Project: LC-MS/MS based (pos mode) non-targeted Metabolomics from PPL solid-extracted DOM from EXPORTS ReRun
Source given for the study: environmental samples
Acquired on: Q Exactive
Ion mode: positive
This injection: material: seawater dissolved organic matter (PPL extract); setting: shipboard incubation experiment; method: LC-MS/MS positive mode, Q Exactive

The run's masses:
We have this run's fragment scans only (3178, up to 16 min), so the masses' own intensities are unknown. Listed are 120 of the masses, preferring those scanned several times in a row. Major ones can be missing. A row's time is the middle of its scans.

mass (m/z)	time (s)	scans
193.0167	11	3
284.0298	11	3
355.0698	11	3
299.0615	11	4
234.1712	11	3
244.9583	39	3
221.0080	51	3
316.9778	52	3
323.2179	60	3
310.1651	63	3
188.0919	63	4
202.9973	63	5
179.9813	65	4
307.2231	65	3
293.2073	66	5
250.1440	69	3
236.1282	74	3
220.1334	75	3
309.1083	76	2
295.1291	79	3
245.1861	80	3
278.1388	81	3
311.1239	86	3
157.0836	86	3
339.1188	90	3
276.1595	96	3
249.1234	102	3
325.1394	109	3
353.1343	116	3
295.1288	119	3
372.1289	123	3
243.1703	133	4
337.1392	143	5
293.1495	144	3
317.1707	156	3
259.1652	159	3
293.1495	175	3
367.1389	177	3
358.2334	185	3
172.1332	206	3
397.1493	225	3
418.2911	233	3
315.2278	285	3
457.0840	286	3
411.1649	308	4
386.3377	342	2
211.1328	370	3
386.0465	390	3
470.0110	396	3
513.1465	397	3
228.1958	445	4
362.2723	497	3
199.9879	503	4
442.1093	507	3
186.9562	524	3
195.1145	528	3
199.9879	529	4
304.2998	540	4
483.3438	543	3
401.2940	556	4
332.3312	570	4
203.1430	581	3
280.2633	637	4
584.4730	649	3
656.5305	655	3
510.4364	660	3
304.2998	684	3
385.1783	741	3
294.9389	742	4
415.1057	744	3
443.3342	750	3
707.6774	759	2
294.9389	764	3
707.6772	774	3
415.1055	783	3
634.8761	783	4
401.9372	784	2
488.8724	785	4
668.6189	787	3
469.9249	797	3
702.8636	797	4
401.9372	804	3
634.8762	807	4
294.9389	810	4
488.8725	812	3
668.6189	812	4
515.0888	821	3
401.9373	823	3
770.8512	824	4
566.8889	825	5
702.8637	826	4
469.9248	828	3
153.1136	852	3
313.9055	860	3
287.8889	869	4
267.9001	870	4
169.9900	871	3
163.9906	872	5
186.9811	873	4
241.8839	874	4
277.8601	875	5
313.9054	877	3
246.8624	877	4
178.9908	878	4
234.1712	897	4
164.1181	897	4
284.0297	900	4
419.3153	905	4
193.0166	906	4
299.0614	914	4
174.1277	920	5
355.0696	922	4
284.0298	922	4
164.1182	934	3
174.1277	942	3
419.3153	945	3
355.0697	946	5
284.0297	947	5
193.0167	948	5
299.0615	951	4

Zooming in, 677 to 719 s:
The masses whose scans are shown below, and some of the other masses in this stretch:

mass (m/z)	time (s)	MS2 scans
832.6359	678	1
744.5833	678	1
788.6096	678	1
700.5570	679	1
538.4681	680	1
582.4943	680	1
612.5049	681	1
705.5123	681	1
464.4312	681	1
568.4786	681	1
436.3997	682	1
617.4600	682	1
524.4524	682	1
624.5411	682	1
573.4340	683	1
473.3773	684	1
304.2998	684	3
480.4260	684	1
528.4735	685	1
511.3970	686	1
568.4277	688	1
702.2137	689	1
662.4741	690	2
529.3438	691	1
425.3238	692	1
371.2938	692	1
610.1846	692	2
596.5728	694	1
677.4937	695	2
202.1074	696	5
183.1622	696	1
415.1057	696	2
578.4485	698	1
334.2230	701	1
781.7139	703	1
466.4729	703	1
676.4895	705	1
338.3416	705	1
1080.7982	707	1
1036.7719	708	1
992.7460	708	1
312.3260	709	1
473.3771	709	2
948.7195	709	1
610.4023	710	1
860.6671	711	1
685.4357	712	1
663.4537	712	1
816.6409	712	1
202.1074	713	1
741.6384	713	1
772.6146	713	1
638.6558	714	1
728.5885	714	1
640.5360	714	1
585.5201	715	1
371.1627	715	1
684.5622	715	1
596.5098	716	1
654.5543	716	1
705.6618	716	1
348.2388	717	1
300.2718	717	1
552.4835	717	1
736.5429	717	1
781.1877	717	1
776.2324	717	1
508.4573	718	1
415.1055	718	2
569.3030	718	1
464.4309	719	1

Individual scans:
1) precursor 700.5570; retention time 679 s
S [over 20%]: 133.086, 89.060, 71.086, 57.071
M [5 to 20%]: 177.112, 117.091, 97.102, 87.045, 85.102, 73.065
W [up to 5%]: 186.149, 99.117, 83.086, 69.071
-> [M+NH4]+ of C36H74O11; a weak lead is CCCCCCCCCCCCCCCCOCCOCCOCCOCCOCCOCCOCCOCCOCCOCCO or something close to it. Class: Organooxygen compounds.
Peaks:
  57.071 C4H9+
  69.071 C5H9+
  71.086 C5H11+
  73.065 C4H9O+
  83.086 C6H11+
  85.102 C6H13+
  87.045 C4H7O2+
  89.060 C4H9O2+
  97.102 C7H13+
  117.091 C6H13O2+
  133.086 C6H13O3+
  177.112 C8H17O4+

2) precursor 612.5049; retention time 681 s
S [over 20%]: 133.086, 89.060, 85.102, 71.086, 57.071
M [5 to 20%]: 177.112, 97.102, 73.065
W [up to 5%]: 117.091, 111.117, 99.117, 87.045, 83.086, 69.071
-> [M+NH4]+ of C32H66O9; a weak lead is CCCCCCCCCCCCOCCOCCOCCOCCOCCOCCOCCOCCOCCCC or something close to it. Class: Organooxygen compounds.
Peaks:
  57.071 C4H9+
  69.071 C5H9+
  71.086 C5H11+
  73.065 C4H9O+
  83.086 C6H11+
  85.102 C6H13+
  87.045 C4H7O2+
  97.102 C7H13+

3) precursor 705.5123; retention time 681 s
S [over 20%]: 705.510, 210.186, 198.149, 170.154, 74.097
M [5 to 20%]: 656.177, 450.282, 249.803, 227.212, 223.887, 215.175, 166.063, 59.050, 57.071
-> Elutes with scan 1, and together they fit one molecule, C36H74O11, as [M+NH4]+ there and [M+Na]+ here. That would make the ion C36H74NaO11+.

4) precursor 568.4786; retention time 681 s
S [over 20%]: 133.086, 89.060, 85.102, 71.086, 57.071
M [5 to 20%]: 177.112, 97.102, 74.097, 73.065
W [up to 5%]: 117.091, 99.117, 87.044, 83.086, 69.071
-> [M+NH4]+ of C30H62O8; a weak lead is CCCCCCCCCCCCCCCCOCCOCCOCCOCCOCCOCCOCCO or something close to it. Class: Organooxygen compounds.
Peaks:
  57.071 C4H9+
  71.086 C5H11+
  73.065 C4H9O+
  85.102 C6H13+
  97.102 C7H13+

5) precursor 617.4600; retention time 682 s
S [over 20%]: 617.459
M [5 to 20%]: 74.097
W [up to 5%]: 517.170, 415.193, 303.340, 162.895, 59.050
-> Appears at about the same time as scan 2, and together they fit one molecule, C32H66O9, as [M+NH4]+ there and [M+Na]+ here. The ion is then C32H66NaO9+.

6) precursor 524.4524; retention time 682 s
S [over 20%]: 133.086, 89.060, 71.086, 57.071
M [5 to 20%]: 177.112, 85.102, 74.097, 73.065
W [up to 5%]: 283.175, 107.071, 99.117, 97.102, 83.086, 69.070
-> [M+NH4]+ of C28H58O7; a weak lead is CCCCCCCCCCCCCCCCOCCOCCOCCOCCOCCOCCO or something close to it. Class: Organooxygen compounds.
Peaks:
  57.071 C4H9+
  71.086 C5H11+
  73.065 C4H9O+
  85.102 C6H13+
  97.102 C7H13+

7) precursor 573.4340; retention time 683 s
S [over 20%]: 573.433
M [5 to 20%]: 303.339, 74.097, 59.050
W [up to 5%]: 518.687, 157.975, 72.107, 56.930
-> Appears at about the same time as scan 4, and the two masses fit one molecule, C30H62O8, as [M+NH4]+ there and [M+Na]+ here. That would make the ion C30H62NaO8+.

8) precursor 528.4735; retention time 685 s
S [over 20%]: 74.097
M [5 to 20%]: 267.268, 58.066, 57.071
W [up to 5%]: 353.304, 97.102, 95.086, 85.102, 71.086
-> Small ions: 74.097 C4H12N+. Ranked ion formulas (unconfirmed): C30H62N3O4+ 0.16. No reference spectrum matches.

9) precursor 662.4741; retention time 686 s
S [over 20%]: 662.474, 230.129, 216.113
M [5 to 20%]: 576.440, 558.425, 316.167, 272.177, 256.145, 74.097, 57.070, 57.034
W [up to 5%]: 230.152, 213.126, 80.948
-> Small ions: 74.097 C4H12N+, 57.070 C4H9+. No confident formula. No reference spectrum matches.

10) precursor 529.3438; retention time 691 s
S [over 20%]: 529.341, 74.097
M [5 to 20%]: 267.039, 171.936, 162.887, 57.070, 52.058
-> Small ions: 74.097 C4H12N+, 57.070 C4H9+. No confident formula. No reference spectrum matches.

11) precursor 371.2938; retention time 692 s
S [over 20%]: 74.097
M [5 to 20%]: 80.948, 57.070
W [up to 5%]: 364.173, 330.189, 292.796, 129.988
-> Small ions: 74.097 C4H12N+, 57.070 C4H9+. No confident formula. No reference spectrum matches.

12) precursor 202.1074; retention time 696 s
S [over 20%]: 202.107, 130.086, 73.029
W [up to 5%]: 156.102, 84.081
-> Composition C9H16NO4+; not identified further. Class: Carboxylic acids and derivatives.
Peaks:
  73.029 C3H5O2+
  130.086 C6H12NO2+
  202.107 C9H16NO4+ precursor

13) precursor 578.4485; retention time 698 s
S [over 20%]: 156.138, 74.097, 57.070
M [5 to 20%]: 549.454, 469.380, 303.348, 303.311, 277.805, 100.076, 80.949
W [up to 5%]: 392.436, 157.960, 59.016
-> Small ions: 100.076 C5H10NO+, 74.097 C4H12N+, 57.070 C4H9+. No confident formula. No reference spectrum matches.

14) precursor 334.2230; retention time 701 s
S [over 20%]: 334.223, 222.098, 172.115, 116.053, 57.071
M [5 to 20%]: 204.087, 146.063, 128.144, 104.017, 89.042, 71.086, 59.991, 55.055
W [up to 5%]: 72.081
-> Small ions: 128.144 C8H18N+, 71.086 C5H11+. No confident formula. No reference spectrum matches.

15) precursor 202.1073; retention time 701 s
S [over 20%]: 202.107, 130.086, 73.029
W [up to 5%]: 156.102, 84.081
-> Composition C9H16NO4+; not identified further. Class: Carboxylic acids and derivatives.
Peaks:
  73.029 C3H5O2+
  130.086 C6H12NO2+
  202.107 C9H16NO4+ precursor

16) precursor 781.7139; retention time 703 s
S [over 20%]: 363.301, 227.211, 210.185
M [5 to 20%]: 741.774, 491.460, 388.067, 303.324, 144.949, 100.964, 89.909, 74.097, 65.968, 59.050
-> Small ions: 74.097 C4H12N+, 59.050 C3H7O+. No confident formula. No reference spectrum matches.

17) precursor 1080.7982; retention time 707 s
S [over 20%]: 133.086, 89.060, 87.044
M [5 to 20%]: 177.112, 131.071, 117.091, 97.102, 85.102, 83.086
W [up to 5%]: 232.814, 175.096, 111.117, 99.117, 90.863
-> Ion C54H114NO19+, likely [M+NH4]+ of C54H110O19; structure open. Class: Organooxygen compounds.
Peaks:
  83.086 C6H11+
  85.102 C6H13+
  87.044 C4H7O2+
  89.060 C4H9O2+
  97.102 C7H13+
  117.091 C6H13O2+
  131.071 C6H11O3+
  133.086 C6H13O3+
  177.112 C8H17O4+
Structure candidates for C54H110O19 [M+NH4]+, most likely first:
  CCCCCCCCCCCCCCCCCCOCCOCCOCCOCCOCCOCCOCCOCCOCCOCCOCCOCCOCCOCCOCCOCCOCCOCCO, p=48%
  not listed, p=52%

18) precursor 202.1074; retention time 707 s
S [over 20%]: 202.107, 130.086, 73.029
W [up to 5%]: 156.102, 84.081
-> Composition C9H16NO4+; not identified further. Class: Carboxylic acids and derivatives.
Peaks:
  73.029 C3H5O2+
  130.086 C6H12NO2+
  202.107 C9H16NO4+ precursor

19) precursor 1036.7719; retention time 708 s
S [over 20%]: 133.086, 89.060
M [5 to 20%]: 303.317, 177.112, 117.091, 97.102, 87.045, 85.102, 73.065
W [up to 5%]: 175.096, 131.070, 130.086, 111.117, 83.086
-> Ion C52H110NO18+, likely [M+NH4]+ of C52H106O18; structure open.
Peaks:
  73.065 C4H9O+
  83.086 C6H11+
  85.102 C6H13+
  87.045 C4H7O2+
  89.060 C4H9O2+
  97.102 C7H13+
  117.091 C6H13O2+
  133.086 C6H13O3+
  177.112 C8H17O4+
Structure candidates for C52H106O18 [M+NH4]+, most likely first:
  CCCCCCCCCCCCCCCCCCOCCOCCOCCOCCOCCOCCOCCOCCOCCOCCOCCOCCOCCOCCOCCOCCOCCO, p=48%
  not listed, p=52%

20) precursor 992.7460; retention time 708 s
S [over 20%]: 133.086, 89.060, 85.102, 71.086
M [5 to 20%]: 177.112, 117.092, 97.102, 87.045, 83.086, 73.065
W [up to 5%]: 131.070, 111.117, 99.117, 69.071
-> [M+NH4]+ of C50H102O17; a weak lead is CCCCCCCCCCCCCCCCCCOCCOCCOCCOCCOCCOCCOCCOCCOCCOCCOCCOCCOCCOCCOCCOCCO or something close to it.
Peaks:
  71.086 C5H11+
  73.065 C4H9O+
  83.086 C6H11+
  85.102 C6H13+
  87.045 C4H7O2+
  89.060 C4H9O2+
  97.102 C7H13+
  117.092 C6H13O2+
  133.086 C6H13O3+
  177.112 C8H17O4+

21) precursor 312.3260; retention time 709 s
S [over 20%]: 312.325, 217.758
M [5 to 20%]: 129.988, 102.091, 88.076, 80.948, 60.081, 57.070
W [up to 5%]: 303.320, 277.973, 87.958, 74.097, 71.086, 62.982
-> Small ions: 102.091 C5H12NO+, 88.076 C4H10NO+, 74.097 C4H12N+, 60.081 C3H10N+, 57.070 C4H9+. No confident formula. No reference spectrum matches.

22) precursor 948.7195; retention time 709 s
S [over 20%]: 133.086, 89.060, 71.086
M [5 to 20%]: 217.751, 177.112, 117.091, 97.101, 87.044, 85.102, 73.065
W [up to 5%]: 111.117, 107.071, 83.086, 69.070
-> Ion C48H102NO16+, likely [M+NH4]+ of C48H98O16; structure open.
Peaks:
  71.086 C5H11+
  73.065 C4H9O+
  83.086 C6H11+
  85.102 C6H13+
  87.044 C4H7O2+
  89.060 C4H9O2+
  97.101 C7H13+
  111.117 C8H15+
  117.091 C6H13O2+
  133.086 C6H13O3+
  177.112 C8H17O4+
Structure candidates for C48H98O16 [M+NH4]+, most likely first:
  CCCCCCCCCCCCCCCCCCOCCOCCOCCOCCOCCOCCOCCOCCOCCOCCOCCOCCOCCOCCOCCO, p=48%
  not listed, p=52%

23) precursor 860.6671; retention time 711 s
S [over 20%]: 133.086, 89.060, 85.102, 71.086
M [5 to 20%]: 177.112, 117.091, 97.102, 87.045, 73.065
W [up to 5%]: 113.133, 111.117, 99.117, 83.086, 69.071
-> [M+NH4]+ of C44H90O14; a weak lead is CCCCCCCCCCCCCCCCCCOCCOCCOCCOCCOCCOCCOCCOCCOCCOCCOCCOCCOCCO or something close to it.
Peaks:
  69.071 C5H9+
  71.086 C5H11+
  73.065 C4H9O+
  85.102 C6H13+
  87.045 C4H7O2+
  89.060 C4H9O2+
  97.102 C7H13+
  117.091 C6H13O2+
  133.086 C6H13O3+
  177.112 C8H17O4+

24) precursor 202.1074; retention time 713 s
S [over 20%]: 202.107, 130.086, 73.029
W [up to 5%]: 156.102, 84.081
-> Composition C9H16NO4+; not identified further. Class: Carboxylic acids and derivatives.
Peaks:
  73.029 C3H5O2+
  130.086 C6H12NO2+
  202.107 C9H16NO4+ precursor

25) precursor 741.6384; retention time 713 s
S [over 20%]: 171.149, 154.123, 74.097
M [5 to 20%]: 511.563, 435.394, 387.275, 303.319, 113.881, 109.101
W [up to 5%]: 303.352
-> Small ions: 154.123 C9H16NO+, 109.101 C8H13+, 74.097 C4H12N+. No confident formula. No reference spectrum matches.

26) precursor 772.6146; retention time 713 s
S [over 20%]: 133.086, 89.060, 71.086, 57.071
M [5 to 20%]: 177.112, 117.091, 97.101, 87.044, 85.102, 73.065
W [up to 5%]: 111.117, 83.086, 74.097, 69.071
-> [M+NH4]+ of C40H82O12; a weak lead is CCCCCCCCCCCCCCCCCCOCCOCCOCCOCCOCCOCCOCCOCCOCCOCCOCCO or something close to it. Class: Organooxygen compounds.
Peaks:
  57.071 C4H9+
  69.071 C5H9+
  71.086 C5H11+
  73.065 C4H9O+
  83.086 C6H11+
  85.102 C6H13+
  87.044 C4H7O2+
  89.060 C4H9O2+
  97.101 C7H13+
  117.091 C6H13O2+
  133.086 C6H13O3+
  177.112 C8H17O4+

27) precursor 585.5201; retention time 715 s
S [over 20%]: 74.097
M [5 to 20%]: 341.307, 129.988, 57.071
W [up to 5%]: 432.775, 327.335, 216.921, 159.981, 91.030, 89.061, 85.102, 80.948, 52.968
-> Ranked ion formulas (unconfirmed): C34H69N2O5+ 0.62. If C34H69N2O5+: assigned product ions: 341.307 C21H41O3+, 74.097 C4H12N+, 57.071 C4H9+. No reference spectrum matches.

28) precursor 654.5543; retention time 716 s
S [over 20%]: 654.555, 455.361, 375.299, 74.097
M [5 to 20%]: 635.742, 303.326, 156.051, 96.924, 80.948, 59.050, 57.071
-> Small ions: 74.097 C4H12N+, 59.050 C3H7O+. No confident formula. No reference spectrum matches.

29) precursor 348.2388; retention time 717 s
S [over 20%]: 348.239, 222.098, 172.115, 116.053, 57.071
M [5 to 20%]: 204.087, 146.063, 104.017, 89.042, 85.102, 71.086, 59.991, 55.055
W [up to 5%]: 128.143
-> Small ions: 85.102 C6H13+, 71.086 C5H11+. No confident formula. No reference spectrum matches.

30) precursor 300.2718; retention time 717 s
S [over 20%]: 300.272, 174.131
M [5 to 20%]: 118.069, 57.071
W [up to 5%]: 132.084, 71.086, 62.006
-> Best ion formula, uncertain: C18H38NS+.
Peaks:
  57.071 C4H9+
  118.069 C5H12NS+
  132.084 C6H14NS+
  174.131 C9H20NS+
  300.272 C18H38NS+ precursor

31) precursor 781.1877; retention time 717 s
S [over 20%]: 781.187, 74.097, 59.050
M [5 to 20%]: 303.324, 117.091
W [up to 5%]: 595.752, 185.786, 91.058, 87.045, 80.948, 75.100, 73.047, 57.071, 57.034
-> Small ions: 117.091 C6H13O2+, 87.045 C4H7O2+, 74.097 C4H12N+. No confident formula. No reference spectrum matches.

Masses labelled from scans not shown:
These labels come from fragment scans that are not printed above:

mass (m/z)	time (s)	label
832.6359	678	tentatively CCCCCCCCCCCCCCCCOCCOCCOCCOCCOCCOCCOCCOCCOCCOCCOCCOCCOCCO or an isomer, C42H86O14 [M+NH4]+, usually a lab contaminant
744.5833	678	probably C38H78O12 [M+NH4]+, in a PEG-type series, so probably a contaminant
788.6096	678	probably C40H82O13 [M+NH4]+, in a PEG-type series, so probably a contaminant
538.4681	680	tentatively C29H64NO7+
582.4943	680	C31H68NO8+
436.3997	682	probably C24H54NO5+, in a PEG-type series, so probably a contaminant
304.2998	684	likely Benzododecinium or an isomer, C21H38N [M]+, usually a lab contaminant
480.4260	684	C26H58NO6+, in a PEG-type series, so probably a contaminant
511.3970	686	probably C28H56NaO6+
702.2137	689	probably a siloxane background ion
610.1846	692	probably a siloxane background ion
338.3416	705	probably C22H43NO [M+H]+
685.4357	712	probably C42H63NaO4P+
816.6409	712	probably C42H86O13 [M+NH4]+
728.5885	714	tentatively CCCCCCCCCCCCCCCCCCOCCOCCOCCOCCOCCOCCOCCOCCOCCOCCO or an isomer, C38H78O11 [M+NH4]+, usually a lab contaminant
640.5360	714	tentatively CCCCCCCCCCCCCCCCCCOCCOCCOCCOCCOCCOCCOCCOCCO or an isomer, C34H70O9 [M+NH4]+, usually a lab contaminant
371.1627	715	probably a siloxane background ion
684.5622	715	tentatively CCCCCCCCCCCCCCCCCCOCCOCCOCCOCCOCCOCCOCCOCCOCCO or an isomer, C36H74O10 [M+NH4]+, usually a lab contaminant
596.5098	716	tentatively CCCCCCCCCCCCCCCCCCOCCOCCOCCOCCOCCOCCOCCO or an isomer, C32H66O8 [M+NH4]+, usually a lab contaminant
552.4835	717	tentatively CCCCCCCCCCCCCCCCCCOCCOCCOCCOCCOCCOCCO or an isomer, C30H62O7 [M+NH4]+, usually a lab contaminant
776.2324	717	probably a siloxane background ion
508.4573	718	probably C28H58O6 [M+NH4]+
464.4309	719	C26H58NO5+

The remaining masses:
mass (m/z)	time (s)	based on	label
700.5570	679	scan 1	tentatively CCCCCCCCCCCCCCCCOCCOCCOCCOCCOCCOCCOCCOCCOCCOCCO or an isomer, C36H74O11 [M+NH4]+, usually a lab contaminant
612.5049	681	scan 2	tentatively CCCCCCCCCCCCOCCOCCOCCOCCOCCOCCOCCOCCOCCCC or an isomer, C32H66O9 [M+NH4]+, usually a lab contaminant
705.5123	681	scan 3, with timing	probably [M+Na]+ of the molecule that gives 700.5570 (C36H74O11), usually a lab contaminant
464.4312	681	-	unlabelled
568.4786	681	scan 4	tentatively CCCCCCCCCCCCCCCCOCCOCCOCCOCCOCCOCCOCCO or an isomer, C30H62O8 [M+NH4]+, usually a lab contaminant
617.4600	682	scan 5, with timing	probably [M+Na]+ of the molecule that gives 612.5049 (tentatively CCCCCCCCCCCCOCCOCCOCCOCCOCCOCCOCCOCCOCCCC or an isomer), usually a lab contaminant
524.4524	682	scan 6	tentatively CCCCCCCCCCCCCCCCOCCOCCOCCOCCOCCOCCO or an isomer, C28H58O7 [M+NH4]+, usually a lab contaminant
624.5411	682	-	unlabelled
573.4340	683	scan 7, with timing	probably [M+Na]+ of the molecule that gives 568.4786 (tentatively CCCCCCCCCCCCCCCCOCCOCCOCCOCCOCCOCCOCCO or an isomer), usually a lab contaminant
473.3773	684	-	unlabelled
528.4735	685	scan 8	unlabelled
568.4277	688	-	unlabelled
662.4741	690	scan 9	unlabelled
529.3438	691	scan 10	unlabelled
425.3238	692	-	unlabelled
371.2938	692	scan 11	unlabelled
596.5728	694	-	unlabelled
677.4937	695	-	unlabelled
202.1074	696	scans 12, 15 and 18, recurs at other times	C9H16NO4+ (perhaps background, or a peak's tail)
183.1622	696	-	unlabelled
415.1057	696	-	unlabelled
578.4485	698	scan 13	unlabelled
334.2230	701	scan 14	unlabelled
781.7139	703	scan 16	unlabelled
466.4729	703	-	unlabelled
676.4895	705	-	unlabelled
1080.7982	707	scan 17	probably C54H110O19 [M+NH4]+
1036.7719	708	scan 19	probably C52H106O18 [M+NH4]+
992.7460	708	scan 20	tentatively CCCCCCCCCCCCCCCCCCOCCOCCOCCOCCOCCOCCOCCOCCOCCOCCOCCOCCOCCOCCOCCOCCO or an isomer, C50H102O17 [M+NH4]+, usually a lab contaminant
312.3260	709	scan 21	unlabelled
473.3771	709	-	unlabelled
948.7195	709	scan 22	probably C48H98O16 [M+NH4]+
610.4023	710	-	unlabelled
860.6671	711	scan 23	tentatively CCCCCCCCCCCCCCCCCCOCCOCCOCCOCCOCCOCCOCCOCCOCCOCCOCCOCCOCCO or an isomer, C44H90O14 [M+NH4]+, usually a lab contaminant
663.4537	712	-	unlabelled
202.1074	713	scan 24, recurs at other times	C9H16NO4+ (perhaps background, or a peak's tail)
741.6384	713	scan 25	unlabelled
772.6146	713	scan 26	tentatively CCCCCCCCCCCCCCCCCCOCCOCCOCCOCCOCCOCCOCCOCCOCCOCCOCCO or an isomer, C40H82O12 [M+NH4]+, usually a lab contaminant
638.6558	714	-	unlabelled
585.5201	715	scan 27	unlabelled
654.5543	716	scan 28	unlabelled
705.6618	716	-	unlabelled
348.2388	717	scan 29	unlabelled
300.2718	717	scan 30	tentatively C18H38NS+
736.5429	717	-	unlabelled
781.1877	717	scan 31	unlabelled
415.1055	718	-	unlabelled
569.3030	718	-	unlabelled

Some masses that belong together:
- At 679 s, 2 masses probably come from one molecule, tentatively CCCCCCCCCCCCCCCCOCCOCCOCCOCCOCCOCCOCCOCCOCCOCCO or an isomer (C36H74O11), usually a lab contaminant: 700.5570 [M+NH4]+ and 705.5123 [M+Na]+.
- At 681 s, 2 masses probably come from one molecule, tentatively CCCCCCCCCCCCOCCOCCOCCOCCOCCOCCOCCOCCOCCCC or an isomer (C32H66O9), usually a lab contaminant: 612.5049 [M+NH4]+ and 617.4600 [M+Na]+.
- At 681 s, 2 masses probably come from one molecule, tentatively CCCCCCCCCCCCCCCCOCCOCCOCCOCCOCCOCCOCCO or an isomer (C30H62O8), usually a lab contaminant: 568.4786 [M+NH4]+ and 573.4340 [M+Na]+.